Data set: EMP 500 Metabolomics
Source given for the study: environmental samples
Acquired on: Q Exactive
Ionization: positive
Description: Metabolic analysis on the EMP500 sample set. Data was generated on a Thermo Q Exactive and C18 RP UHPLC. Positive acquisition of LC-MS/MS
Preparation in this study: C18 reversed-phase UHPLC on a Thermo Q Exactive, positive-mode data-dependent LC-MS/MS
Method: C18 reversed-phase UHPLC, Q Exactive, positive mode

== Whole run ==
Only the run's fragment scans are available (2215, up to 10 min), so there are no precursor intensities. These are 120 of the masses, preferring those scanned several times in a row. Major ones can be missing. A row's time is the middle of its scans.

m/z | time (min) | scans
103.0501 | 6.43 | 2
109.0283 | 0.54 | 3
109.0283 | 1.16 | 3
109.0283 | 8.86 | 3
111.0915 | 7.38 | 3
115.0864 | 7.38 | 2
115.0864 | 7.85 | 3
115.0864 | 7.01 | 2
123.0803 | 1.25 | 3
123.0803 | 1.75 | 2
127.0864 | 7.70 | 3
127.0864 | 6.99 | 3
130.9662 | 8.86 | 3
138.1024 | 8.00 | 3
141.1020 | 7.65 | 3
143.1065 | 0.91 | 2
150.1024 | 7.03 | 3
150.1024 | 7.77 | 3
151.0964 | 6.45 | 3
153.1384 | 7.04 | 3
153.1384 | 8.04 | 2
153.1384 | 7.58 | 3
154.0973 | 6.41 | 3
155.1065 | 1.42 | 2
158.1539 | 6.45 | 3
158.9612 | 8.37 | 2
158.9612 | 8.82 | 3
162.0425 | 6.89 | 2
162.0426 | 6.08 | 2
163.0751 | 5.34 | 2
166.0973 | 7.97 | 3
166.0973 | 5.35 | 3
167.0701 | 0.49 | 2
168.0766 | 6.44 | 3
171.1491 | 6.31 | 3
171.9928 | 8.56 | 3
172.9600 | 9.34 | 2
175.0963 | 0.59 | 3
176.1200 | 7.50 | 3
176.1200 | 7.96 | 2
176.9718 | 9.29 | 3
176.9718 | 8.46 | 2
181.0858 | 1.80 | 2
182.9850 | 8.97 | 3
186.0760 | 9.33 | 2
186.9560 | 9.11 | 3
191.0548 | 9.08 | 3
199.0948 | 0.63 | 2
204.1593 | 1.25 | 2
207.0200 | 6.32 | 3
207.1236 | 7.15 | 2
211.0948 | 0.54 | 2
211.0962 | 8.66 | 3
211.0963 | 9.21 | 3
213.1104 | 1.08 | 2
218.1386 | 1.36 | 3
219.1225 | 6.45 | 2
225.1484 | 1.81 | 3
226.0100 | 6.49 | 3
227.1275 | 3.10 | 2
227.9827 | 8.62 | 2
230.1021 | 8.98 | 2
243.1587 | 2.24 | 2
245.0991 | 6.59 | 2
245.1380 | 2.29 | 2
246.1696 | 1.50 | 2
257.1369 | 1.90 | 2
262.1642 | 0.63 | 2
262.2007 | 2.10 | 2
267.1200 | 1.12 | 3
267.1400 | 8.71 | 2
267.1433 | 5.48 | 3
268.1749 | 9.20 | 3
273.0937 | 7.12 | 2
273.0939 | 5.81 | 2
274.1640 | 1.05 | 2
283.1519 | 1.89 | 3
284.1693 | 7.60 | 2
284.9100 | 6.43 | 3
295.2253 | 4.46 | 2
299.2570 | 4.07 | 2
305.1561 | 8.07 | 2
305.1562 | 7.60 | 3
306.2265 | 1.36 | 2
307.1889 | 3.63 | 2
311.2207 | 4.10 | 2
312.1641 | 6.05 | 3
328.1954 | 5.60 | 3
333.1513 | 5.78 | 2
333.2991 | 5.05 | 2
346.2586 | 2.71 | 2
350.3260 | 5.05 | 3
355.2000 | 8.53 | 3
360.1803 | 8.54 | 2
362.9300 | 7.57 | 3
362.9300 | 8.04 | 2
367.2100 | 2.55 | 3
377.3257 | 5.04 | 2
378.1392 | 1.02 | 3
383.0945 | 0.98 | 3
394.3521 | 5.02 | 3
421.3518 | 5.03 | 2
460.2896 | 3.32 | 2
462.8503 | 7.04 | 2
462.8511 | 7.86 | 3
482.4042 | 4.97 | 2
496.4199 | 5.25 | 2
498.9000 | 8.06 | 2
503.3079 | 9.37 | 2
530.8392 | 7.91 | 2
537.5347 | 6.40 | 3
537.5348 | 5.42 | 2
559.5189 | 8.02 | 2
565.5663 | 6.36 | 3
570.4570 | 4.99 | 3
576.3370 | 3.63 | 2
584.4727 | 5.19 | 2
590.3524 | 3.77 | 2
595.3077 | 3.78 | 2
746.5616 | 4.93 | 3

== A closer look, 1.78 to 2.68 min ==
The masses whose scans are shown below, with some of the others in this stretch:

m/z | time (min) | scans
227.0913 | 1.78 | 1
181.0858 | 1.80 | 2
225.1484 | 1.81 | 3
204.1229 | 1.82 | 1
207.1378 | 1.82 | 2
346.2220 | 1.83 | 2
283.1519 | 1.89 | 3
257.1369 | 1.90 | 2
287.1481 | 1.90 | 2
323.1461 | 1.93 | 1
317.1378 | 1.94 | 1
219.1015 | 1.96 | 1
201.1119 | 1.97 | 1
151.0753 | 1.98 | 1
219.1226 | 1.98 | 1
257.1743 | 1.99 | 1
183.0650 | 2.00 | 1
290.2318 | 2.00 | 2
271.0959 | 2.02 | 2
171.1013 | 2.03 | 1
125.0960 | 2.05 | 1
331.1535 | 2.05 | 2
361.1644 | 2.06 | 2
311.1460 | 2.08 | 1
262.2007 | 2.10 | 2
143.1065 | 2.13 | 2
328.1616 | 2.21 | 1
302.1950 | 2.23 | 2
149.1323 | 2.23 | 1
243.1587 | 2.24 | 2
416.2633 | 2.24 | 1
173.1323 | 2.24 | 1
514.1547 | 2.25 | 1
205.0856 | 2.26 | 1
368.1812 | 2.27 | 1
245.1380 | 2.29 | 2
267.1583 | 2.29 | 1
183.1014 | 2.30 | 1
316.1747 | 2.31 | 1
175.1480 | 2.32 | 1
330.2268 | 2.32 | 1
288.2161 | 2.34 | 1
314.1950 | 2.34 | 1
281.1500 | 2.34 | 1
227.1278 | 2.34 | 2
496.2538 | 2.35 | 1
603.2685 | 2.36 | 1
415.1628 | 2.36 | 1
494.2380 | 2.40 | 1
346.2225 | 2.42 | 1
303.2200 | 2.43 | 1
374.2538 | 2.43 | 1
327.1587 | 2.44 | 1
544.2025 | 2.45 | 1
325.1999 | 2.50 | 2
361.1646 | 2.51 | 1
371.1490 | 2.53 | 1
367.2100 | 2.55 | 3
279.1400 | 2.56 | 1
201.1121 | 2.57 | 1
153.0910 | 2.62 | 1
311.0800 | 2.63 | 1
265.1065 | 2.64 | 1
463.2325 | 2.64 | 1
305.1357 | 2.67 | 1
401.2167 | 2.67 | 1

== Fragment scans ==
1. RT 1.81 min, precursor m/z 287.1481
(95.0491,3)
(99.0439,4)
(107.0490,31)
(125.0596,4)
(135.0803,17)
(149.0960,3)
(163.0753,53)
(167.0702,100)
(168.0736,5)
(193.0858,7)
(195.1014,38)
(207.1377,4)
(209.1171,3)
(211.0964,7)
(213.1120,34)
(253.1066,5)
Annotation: Likely formula C14H22O6 ([M+H]+, ion C14H23O6+).
Peak formulas, by exact mass: 253.1066 C13H17O5+; 213.1120 C11H17O4+ (C3H6O2 lost); 211.0964 C11H15O4+ (C3H8O2 lost); 207.1377 C13H19O2+ (CH4O4 lost); 195.1014 C11H15O3+ (C3H8O3 lost); 193.0858 C11H13O3+; 167.0702 C9H11O3+; 135.0803 C9H11O+; 107.0490 C7H7O+
Possible structures for C14H22O6 [M+H]+ (probability): COc1cc(CCCO)cc(OC)c1OC(CO)CO, p=0.14; something else, p=0.86

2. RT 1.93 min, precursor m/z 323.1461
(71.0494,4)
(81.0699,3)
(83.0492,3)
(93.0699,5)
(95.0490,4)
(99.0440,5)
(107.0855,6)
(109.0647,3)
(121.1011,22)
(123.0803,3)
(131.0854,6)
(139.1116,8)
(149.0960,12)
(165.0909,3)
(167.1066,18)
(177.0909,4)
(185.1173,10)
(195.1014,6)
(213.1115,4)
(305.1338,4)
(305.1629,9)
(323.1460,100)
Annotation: Likely formula C15H24O6 ([M+Na]+, ion C15H24NaO6+).
Peak formulas, by exact mass: 323.1460 precursor; 213.1115 C11H17O4+; 195.1014 C11H15O3+; 185.1173 C10H17O3+; 177.0909 C11H13O2+; 167.1066 C10H15O2+; 165.0909 C10H13O2+; 149.0960 C10H13O+; 139.1116 C9H15O+; 131.0854 C10H11+; 123.0803 C8H11O+; 121.1011 C9H13+; 109.0647 C7H9O+; 107.0855 C8H11+; 99.0440 C5H7O2+; 95.0490 C6H7O+; 93.0699 C7H9+; 83.0492 C5H7O+; 81.0699 C6H9+; 71.0494 C4H7O+

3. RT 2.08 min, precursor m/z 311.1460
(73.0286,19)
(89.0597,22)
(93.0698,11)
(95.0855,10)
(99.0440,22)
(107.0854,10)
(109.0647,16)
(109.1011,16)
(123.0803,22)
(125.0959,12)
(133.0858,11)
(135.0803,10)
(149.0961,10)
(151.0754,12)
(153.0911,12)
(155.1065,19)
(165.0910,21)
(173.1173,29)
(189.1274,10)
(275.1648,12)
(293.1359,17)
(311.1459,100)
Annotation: Best ion formula, uncertain: C14H24NaO6+.
Peak formulas, by exact mass: 311.1459 precursor; 293.1359 C14H22NaO5+ (H2O lost); 189.1274 C13H17O+; 173.1173 C9H17O3+; 165.0910 C10H13O2+; 155.1065 C9H15O2+; 153.0911 C9H13O2+; 151.0754 C9H11O2+; 149.0961 C10H13O+; 135.0803 C9H11O+; 133.0858 C6H13O3+; 125.0959 C8H13O+; 123.0803 C8H11O+; 109.1011 C8H13+; 109.0647 C7H9O+; 107.0854 C8H11+; 99.0440 C5H7O2+; 95.0855 C7H11+; 93.0698 C7H9+; 89.0597 C4H9O2+; 73.0286 C3H5O2+

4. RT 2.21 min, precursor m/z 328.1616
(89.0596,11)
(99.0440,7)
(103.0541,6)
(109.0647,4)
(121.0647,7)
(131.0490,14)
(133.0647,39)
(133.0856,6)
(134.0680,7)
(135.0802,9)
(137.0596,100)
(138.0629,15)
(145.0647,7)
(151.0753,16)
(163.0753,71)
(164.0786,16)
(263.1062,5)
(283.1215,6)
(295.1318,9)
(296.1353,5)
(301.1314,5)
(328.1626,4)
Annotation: Best ion formula, uncertain: C20H23O4+. The selected precursor is its M+1 isotope peak.

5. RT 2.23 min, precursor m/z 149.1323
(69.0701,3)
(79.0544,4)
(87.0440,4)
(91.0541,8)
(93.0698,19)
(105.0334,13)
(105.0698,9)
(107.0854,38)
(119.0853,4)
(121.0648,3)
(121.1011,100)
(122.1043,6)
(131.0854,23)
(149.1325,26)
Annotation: Ion formula C11H17+; adduct and structure open.
Peak formulas, by exact mass: 149.1325 precursor; 121.1011 C9H13+ (C2H4 lost); 107.0854 C8H11+ (C3H6 lost); 105.0698 C8H9+ (C3H8 lost); 93.0698 C7H9+ (C4H8 lost); 91.0541 C7H7+ (C4H10 lost); 79.0544 C6H7+ (C5H10 lost)

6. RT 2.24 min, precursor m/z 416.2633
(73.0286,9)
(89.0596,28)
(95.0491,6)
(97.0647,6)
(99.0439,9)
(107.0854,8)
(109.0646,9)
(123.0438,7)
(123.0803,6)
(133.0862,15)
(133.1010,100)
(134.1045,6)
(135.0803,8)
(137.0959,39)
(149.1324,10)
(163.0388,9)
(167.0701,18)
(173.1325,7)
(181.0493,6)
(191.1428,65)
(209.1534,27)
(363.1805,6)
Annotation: Likely formula C21H34O7 ([M+NH4]+, ion C21H38NO7+).
Peak formulas, by exact mass: 209.1534 C13H21O2+; 191.1428 C13H19O+; 181.0493 C9H9O4+; 173.1325 C13H17+; 167.0701 C9H11O3+; 163.0388 C9H7O3+; 149.1324 C11H17+; 137.0959 C9H13O+; 135.0803 C9H11O+; 133.1010 C10H13+; 133.0862 C6H13O3+; 123.0803 C8H11O+; 123.0438 C7H7O2+; 109.0646 C7H9O+; 107.0854 C8H11+; 99.0439 C5H7O2+; 97.0647 C6H9O+; 95.0491 C6H7O+; 89.0596 C4H9O2+; 73.0286 C3H5O2+

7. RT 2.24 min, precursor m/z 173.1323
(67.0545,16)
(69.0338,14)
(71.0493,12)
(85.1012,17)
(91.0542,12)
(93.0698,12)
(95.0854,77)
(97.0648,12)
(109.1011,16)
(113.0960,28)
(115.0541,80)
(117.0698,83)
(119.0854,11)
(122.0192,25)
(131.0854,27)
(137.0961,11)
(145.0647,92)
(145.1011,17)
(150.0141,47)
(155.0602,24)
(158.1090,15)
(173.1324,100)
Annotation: Ion formula C13H17+; adduct and structure open.
Peak formulas, by exact mass: 173.1324 precursor; 158.1090 C12H14+•; 145.1011 C11H13+ (C2H4 lost); 131.0854 C10H11+ (C3H6 lost); 119.0854 C9H11+ (C4H6 lost); 117.0698 C9H9+ (C4H8 lost); 115.0541 C9H7+ (C4H10 lost); 109.1011 C8H13+ (C5H4 lost); 95.0854 C7H11+ (C6H6 lost); 93.0698 C7H9+ (C6H8 lost); 91.0542 C7H7+ (C6H10 lost); 85.1012 C6H13+ (C7H4 lost); 67.0545 C5H7+

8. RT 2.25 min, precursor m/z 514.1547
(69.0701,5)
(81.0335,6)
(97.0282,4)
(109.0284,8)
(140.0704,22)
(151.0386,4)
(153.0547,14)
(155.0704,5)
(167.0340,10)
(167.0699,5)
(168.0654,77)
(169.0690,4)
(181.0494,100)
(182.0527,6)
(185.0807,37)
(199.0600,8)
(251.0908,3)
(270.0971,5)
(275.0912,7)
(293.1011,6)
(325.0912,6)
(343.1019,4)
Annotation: Ion formula C22H28NO13+; adduct and structure open. Class: Tannins.
Peak formulas, by exact mass: 343.1019 C15H19O9+; 325.0912 C15H17O8+; 293.1011 C15H17O6+; 275.0912 C15H15O5+; 270.0971 C12H16NO6+; 199.0600 C9H11O5+; 185.0807 C9H13O4+; 181.0494 C9H9O4+; 168.0654 C8H10NO3+; 167.0699 C9H11O3+; 167.0340 C8H7O4+; 155.0704 C8H11O3+; 153.0547 C8H9O3+; 109.0284 C6H5O2+; 97.0282 C5H5O2+; 81.0335 C5H5O+; 69.0701 C5H9+

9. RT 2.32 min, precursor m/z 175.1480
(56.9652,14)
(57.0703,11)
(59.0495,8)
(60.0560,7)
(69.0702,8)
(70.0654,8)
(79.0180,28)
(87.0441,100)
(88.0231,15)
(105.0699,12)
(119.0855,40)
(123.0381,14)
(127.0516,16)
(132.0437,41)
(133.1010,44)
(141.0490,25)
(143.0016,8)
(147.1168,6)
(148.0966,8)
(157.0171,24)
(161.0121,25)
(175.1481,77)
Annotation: Best ion formula, uncertain: C13H19+.

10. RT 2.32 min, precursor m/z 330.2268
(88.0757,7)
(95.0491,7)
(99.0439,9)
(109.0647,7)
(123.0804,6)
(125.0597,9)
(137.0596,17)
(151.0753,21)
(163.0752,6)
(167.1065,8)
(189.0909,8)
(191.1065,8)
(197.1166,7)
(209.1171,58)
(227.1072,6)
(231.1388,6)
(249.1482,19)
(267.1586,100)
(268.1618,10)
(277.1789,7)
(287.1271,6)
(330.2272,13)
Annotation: Likely formula C17H28O5 ([M+NH4]+, ion C17H32NO5+).
Peak formulas, by exact mass: 330.2272 precursor; 277.1789 C17H25O3+ (2 H2O + NH3 lost); 267.1586 C15H23O4+; 249.1482 C15H21O3+; 231.1388 C15H19O2+; 197.1166 C11H17O3+; 167.1065 C10H15O2+; 163.0752 C10H11O2+; 151.0753 C9H11O2+; 137.0596 C8H9O2+; 125.0597 C7H9O2+; 123.0804 C8H11O+; 109.0647 C7H9O+; 99.0439 C5H7O2+; 95.0491 C6H7O+
Possible structures for C17H28O5 [M+NH4]+ (probability): Arteether, CCOC1OC2OC3(C)CCC4C(C)CCC(C1C)C24OO3, p=0.22; something else, p=0.78

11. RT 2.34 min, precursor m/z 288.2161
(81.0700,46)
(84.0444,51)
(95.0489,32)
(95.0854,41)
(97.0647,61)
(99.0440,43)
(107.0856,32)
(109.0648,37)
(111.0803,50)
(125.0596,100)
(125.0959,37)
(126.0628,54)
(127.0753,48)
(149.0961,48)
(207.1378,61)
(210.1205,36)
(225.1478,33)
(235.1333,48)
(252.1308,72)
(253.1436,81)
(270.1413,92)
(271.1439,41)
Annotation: Best ion formula, uncertain: C15H30NO4+. A better scan would help confirm this.
Peak formulas, by exact mass: 225.1478 C13H21O3+; 207.1378 C13H19O2+; 149.0961 C10H13O+; 127.0753 C7H11O2+; 125.0959 C8H13O+; 125.0596 C7H9O2+; 111.0803 C7H11O+; 109.0648 C7H9O+; 107.0856 C8H11+; 99.0440 C5H7O2+; 97.0647 C6H9O+; 95.0854 C7H11+; 95.0489 C6H7O+; 84.0444 C4H6NO+; 81.0700 C6H9+

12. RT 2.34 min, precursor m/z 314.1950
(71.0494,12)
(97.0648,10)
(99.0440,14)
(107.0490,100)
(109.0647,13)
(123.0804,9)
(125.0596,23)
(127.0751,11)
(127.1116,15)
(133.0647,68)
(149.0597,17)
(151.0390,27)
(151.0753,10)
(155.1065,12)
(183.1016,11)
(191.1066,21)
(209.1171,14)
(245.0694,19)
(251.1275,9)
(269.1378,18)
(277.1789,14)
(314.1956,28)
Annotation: Best ion formula, uncertain: C16H28NO5+.
Peak formulas, by exact mass: 314.1956 precursor; 269.1378 C14H21O5+ (C2H7N lost); 251.1275 C14H19O4+; 209.1171 C12H17O3+; 183.1016 C10H15O3+; 155.1065 C9H15O2+; 151.0753 C9H11O2+; 151.0390 C8H7O3+; 149.0597 C9H9O2+; 133.0647 C9H9O+; 127.1116 C8H15O+; 127.0751 C7H11O2+; 125.0596 C7H9O2+; 123.0804 C8H11O+; 109.0647 C7H9O+; 107.0490 C7H7O+; 99.0440 C5H7O2+; 97.0648 C6H9O+; 71.0494 C4H7O+

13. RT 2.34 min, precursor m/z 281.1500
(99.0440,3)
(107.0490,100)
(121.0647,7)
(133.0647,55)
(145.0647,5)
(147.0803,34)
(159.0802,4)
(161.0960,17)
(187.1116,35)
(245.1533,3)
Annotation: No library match. Formula candidates: C14H21N2O4+ 0.25. Fragments with one fitting formula: 121.0647 C8H9O+, 107.0490 C7H7O+.

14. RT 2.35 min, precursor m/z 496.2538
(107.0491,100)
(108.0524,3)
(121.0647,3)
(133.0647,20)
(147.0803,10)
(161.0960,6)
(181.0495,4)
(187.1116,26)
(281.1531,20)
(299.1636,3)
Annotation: [M+NH4]+ of C25H34O9; a weak lead is OCC1OC(OC(CCc2ccc(O)cc2)CC(O)CCc2ccc(O)cc2)C(O)C(O)C1O or something close to it.
Peak formulas, by exact mass: 187.1116 C13H15O+; 181.0495 C9H9O4+; 161.0960 C11H13O+; 147.0803 C10H11O+; 133.0647 C9H9O+; 107.0491 C7H7O+

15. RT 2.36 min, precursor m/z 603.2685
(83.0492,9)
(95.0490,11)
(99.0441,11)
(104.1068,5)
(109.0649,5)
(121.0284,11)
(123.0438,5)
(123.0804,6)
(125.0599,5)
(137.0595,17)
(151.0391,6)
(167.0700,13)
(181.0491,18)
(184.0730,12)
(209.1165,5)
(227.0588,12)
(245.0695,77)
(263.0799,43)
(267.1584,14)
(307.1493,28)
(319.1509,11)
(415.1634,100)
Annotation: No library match. Formula: undetermined. Fragments with one fitting formula: 125.0599 C7H9O2+, 123.0804 C8H11O+, 123.0438 C7H7O2+, 109.0649 C7H9O+, 104.1068 C5H14NO+, 99.0441 C5H7O2+, 95.0490 C6H7O+, 83.0492 C5H7O+.

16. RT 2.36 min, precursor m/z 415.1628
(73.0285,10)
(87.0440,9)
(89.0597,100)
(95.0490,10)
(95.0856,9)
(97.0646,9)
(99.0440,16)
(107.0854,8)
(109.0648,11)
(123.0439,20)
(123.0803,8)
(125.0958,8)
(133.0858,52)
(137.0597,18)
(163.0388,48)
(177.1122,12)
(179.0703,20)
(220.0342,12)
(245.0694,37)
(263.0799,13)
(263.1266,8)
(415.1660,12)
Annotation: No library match. Formula: undetermined. Fragments with one fitting formula: 133.0858 C6H13O3+, 125.0958 C8H13O+, 123.0803 C8H11O+, 123.0439 C7H7O2+, 109.0648 C7H9O+, 107.0854 C8H11+, 99.0440 C5H7O2+, 97.0646 C6H9O+, 95.0856 C7H11+, 95.0490 C6H7O+, 89.0597 C4H9O2+, 87.0440 C4H7O2+, 73.0285 C3H5O2+. Commonly read as 133.0858 (polyethylene glycol unit), 89.0597 (polyethylene glycol unit), though other structures fit.

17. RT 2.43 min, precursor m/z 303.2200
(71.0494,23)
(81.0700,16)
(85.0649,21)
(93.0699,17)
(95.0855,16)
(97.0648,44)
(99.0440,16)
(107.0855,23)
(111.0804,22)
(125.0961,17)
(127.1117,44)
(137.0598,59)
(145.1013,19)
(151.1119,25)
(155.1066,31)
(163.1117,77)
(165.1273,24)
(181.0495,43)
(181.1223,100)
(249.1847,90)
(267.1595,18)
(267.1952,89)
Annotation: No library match. Formula: undetermined. Fragments with one fitting formula: 127.1117 C8H15O+, 125.0961 C8H13O+, 111.0804 C7H11O+, 99.0440 C5H7O2+, 97.0648 C6H9O+, 95.0855 C7H11+, 93.0699 C7H9+, 85.0649 C5H9O+, 81.0700 C6H9+, 71.0494 C4H7O+.

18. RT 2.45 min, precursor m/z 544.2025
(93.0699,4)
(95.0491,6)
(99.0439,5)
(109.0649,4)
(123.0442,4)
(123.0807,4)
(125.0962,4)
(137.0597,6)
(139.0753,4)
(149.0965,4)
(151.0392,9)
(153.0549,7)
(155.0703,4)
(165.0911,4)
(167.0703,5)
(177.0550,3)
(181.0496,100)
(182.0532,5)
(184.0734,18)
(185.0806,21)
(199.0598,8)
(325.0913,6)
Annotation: Likely formula C24H30O13 ([M+NH4]+, ion C24H34NO13+).
Peak formulas, by exact mass: 325.0913 C15H17O8+; 199.0598 C9H11O5+; 185.0806 C9H13O4+; 181.0496 C9H9O4+; 167.0703 C9H11O3+; 165.0911 C10H13O2+; 155.0703 C8H11O3+; 153.0549 C8H9O3+; 151.0392 C8H7O3+; 149.0965 C10H13O+; 137.0597 C8H9O2+; 125.0962 C8H13O+; 109.0649 C7H9O+; 99.0439 C5H7O2+; 95.0491 C6H7O+
Possible structures for C24H30O13 [M+NH4]+ (probability): COc1cc(C(=O)OCC2OC(Oc3cc(OC)c(OC)c(OC)c3)C(O)C(O)C2O)cc(OC)c1O, p=0.29; something else, p=0.71

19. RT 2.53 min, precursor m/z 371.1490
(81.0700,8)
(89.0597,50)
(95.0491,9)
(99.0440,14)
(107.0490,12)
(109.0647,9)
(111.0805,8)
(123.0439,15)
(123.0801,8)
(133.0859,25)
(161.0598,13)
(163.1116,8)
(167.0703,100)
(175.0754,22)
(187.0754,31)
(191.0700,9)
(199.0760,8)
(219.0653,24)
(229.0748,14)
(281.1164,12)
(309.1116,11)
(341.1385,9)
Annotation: Likely formula C21H22O6 ([M+H]+, ion C21H23O6+).
Peak formulas, by exact mass: 341.1385 C20H21O5+ (CH2O lost); 309.1116 C19H17O4+ (C2H6O2 lost); 281.1164 C18H17O3+ (C3H6O3 lost); 219.0653 C12H11O4+; 199.0760 C13H11O2+; 191.0700 C11H11O3+; 187.0754 C12H11O2+; 175.0754 C11H11O2+; 167.0703 C9H11O3+; 163.1116 C11H15O+; 161.0598 C10H9O2+; 123.0801 C8H11O+; 123.0439 C7H7O2+; 111.0805 C7H11O+; 109.0647 C7H9O+; 107.0490 C7H7O+; 99.0440 C5H7O2+; 95.0491 C6H7O+; 81.0700 C6H9+

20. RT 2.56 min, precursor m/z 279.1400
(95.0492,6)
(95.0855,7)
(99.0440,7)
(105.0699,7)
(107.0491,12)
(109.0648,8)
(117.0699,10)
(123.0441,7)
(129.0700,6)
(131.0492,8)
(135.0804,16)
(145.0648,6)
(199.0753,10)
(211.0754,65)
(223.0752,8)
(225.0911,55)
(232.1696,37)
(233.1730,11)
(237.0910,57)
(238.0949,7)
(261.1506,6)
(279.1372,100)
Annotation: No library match. Formula: undetermined. Fragments with one fitting formula: 135.0804 C9H11O+, 129.0700 C10H9+, 123.0441 C7H7O2+, 117.0699 C9H9+, 109.0648 C7H9O+, 107.0491 C7H7O+, 105.0699 C8H9+, 99.0440 C5H7O2+, 95.0855 C7H11+, 95.0492 C6H7O+.

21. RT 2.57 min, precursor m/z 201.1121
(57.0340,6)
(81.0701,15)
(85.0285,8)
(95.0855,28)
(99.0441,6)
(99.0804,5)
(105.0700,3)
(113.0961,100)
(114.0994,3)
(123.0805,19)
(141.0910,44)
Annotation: Likely formula C10H16O4 ([M+H]+, ion C10H17O4+).
Peak formulas, by exact mass: 141.0910 C8H13O2+ (C2H4O2 lost); 123.0805 C8H11O+ (C2H6O3 lost); 113.0961 C7H13O+ (C3H4O3 lost); 99.0804 C6H11O+; 99.0441 C5H7O2+; 95.0855 C7H11+; 85.0285 C4H5O2+; 81.0701 C6H9+; 57.0340 C3H5O+

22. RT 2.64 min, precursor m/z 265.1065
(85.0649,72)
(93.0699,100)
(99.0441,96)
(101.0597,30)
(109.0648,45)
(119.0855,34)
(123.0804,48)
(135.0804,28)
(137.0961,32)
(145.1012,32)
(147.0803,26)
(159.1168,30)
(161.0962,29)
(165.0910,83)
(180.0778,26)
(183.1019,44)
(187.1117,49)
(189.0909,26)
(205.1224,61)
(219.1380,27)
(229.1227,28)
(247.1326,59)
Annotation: Likely formula C14H16O5 ([M+H]+, ion C14H17O5+). A better scan would help confirm this.
Peak formulas, by exact mass: 189.0909 C12H13O2+ (C2H4O3 lost); 187.1117 C13H15O+ (CH2O4 lost); 183.1019 C10H15O3+ (C4H2O2 lost); 180.0778 C10H12O3+•; 165.0910 C10H13O2+; 161.0962 C11H13O+; 159.1168 C12H15+; 147.0803 C10H11O+; 145.1012 C11H13+; 137.0961 C9H13O+; 135.0804 C9H11O+; 123.0804 C8H11O+; 119.0855 C9H11+; 109.0648 C7H9O+; 101.0597 C5H9O2+; 99.0441 C5H7O2+; 93.0699 C7H9+; 85.0649 C5H9O+

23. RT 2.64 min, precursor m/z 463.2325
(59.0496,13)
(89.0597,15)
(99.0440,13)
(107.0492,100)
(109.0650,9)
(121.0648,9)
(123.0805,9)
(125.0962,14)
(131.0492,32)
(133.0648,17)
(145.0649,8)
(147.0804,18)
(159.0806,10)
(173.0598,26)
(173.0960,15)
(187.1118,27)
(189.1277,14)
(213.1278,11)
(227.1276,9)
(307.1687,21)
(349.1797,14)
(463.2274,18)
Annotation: Best ion formula, uncertain: C25H35O8+. A better scan would help confirm this.
Peak formulas, by exact mass: 463.2274 precursor; 349.1797 C23H25O3+; 227.1276 C12H19O4+; 213.1278 C15H17O+; 189.1277 C13H17O+; 187.1118 C13H15O+; 173.0960 C12H13O+; 173.0598 C11H9O2+; 159.0806 C11H11O+; 147.0804 C10H11O+; 145.0649 C10H9O+; 133.0648 C9H9O+; 131.0492 C9H7O+; 125.0962 C8H13O+; 123.0805 C8H11O+; 121.0648 C8H9O+; 109.0650 C7H9O+; 107.0492 C7H7O+; 99.0440 C5H7O2+; 89.0597 C4H9O2+; 59.0496 C3H7O+

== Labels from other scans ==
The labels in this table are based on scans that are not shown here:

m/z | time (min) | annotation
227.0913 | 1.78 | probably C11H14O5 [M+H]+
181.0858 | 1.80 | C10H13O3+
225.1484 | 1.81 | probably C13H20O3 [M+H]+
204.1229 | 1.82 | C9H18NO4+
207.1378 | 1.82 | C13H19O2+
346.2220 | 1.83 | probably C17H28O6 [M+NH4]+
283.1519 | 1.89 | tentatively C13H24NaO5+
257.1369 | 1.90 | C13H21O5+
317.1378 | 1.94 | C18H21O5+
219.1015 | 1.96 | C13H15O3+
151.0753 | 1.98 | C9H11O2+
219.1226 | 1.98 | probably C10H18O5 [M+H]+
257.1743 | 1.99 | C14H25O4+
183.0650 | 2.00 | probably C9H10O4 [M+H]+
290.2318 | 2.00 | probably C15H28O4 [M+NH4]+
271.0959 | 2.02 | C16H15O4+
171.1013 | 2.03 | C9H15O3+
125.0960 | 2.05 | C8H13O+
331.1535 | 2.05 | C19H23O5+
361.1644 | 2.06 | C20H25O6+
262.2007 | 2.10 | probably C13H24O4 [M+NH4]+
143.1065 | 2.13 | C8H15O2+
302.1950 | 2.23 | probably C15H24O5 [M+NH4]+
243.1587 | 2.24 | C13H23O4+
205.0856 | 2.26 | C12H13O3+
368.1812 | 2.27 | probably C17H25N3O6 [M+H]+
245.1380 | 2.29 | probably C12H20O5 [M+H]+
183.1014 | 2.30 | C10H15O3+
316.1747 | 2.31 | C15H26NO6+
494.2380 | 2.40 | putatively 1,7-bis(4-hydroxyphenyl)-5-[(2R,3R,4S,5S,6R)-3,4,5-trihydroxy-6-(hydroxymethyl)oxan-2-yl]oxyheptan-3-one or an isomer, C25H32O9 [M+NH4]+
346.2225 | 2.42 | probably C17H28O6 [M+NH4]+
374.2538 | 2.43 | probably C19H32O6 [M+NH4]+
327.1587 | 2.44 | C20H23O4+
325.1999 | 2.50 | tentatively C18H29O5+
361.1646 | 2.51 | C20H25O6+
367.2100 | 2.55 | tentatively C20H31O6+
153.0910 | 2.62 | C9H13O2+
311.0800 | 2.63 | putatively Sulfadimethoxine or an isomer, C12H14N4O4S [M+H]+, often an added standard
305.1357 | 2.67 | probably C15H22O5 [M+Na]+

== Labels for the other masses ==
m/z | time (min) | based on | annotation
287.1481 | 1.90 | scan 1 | probably C14H22O6 [M+H]+
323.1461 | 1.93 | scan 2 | probably C15H24O6 [M+Na]+
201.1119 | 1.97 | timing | probably [M+H-H2O]+ of the molecule that gives 219.1226 (C10H18O5)
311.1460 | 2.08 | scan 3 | tentatively C14H24NaO6+
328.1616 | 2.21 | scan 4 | perhaps an isotope peak of C20H23O4+
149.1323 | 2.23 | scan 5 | C11H17+
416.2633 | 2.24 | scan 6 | probably C21H34O7 [M+NH4]+
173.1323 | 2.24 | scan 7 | C13H17+
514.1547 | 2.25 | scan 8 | C22H28NO13+
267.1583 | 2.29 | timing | probably [M+H-H2O]+ of the molecule that gives 302.1950 (C15H24O5)
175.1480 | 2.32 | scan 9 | tentatively C13H19+
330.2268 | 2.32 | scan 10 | probably C17H28O5 [M+NH4]+
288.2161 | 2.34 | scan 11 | tentatively C15H30NO4+
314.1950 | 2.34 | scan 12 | tentatively C16H28NO5+
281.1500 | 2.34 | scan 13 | unlabelled
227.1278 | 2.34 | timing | probably [M+H-H2O]+ of the molecule that gives 245.1380 (C12H20O5)
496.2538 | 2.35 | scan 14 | tentatively OCC1OC(OC(CCc2ccc(O)cc2)CC(O)CCc2ccc(O)cc2)C(O)C(O)C1O or an isomer, C25H34O9 [M+NH4]+
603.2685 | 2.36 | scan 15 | unlabelled
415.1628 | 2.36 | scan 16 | unlabelled
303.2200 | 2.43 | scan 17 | unlabelled
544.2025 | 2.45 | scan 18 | probably C24H30O13 [M+NH4]+
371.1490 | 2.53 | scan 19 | probably C21H22O6 [M+H]+
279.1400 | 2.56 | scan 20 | unlabelled
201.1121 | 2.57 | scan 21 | probably C10H16O4 [M+H]+
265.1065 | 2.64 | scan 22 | probably C14H16O5 [M+H]+
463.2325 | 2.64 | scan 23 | tentatively C25H35O8+
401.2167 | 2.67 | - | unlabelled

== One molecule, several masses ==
- At 1.98 min, 2 masses probably come from one molecule, C10H18O5: 219.1226 [M+H]+ and 201.1119 [M+H-H2O]+.
- At 2.23 min, 2 masses probably come from one molecule, C15H24O5: 302.1950 [M+NH4]+ and 267.1583 [M+H-H2O]+.
- At 2.29 min, 2 masses probably come from one molecule, C12H20O5: 245.1380 [M+H]+ and 227.1278 [M+H-H2O]+.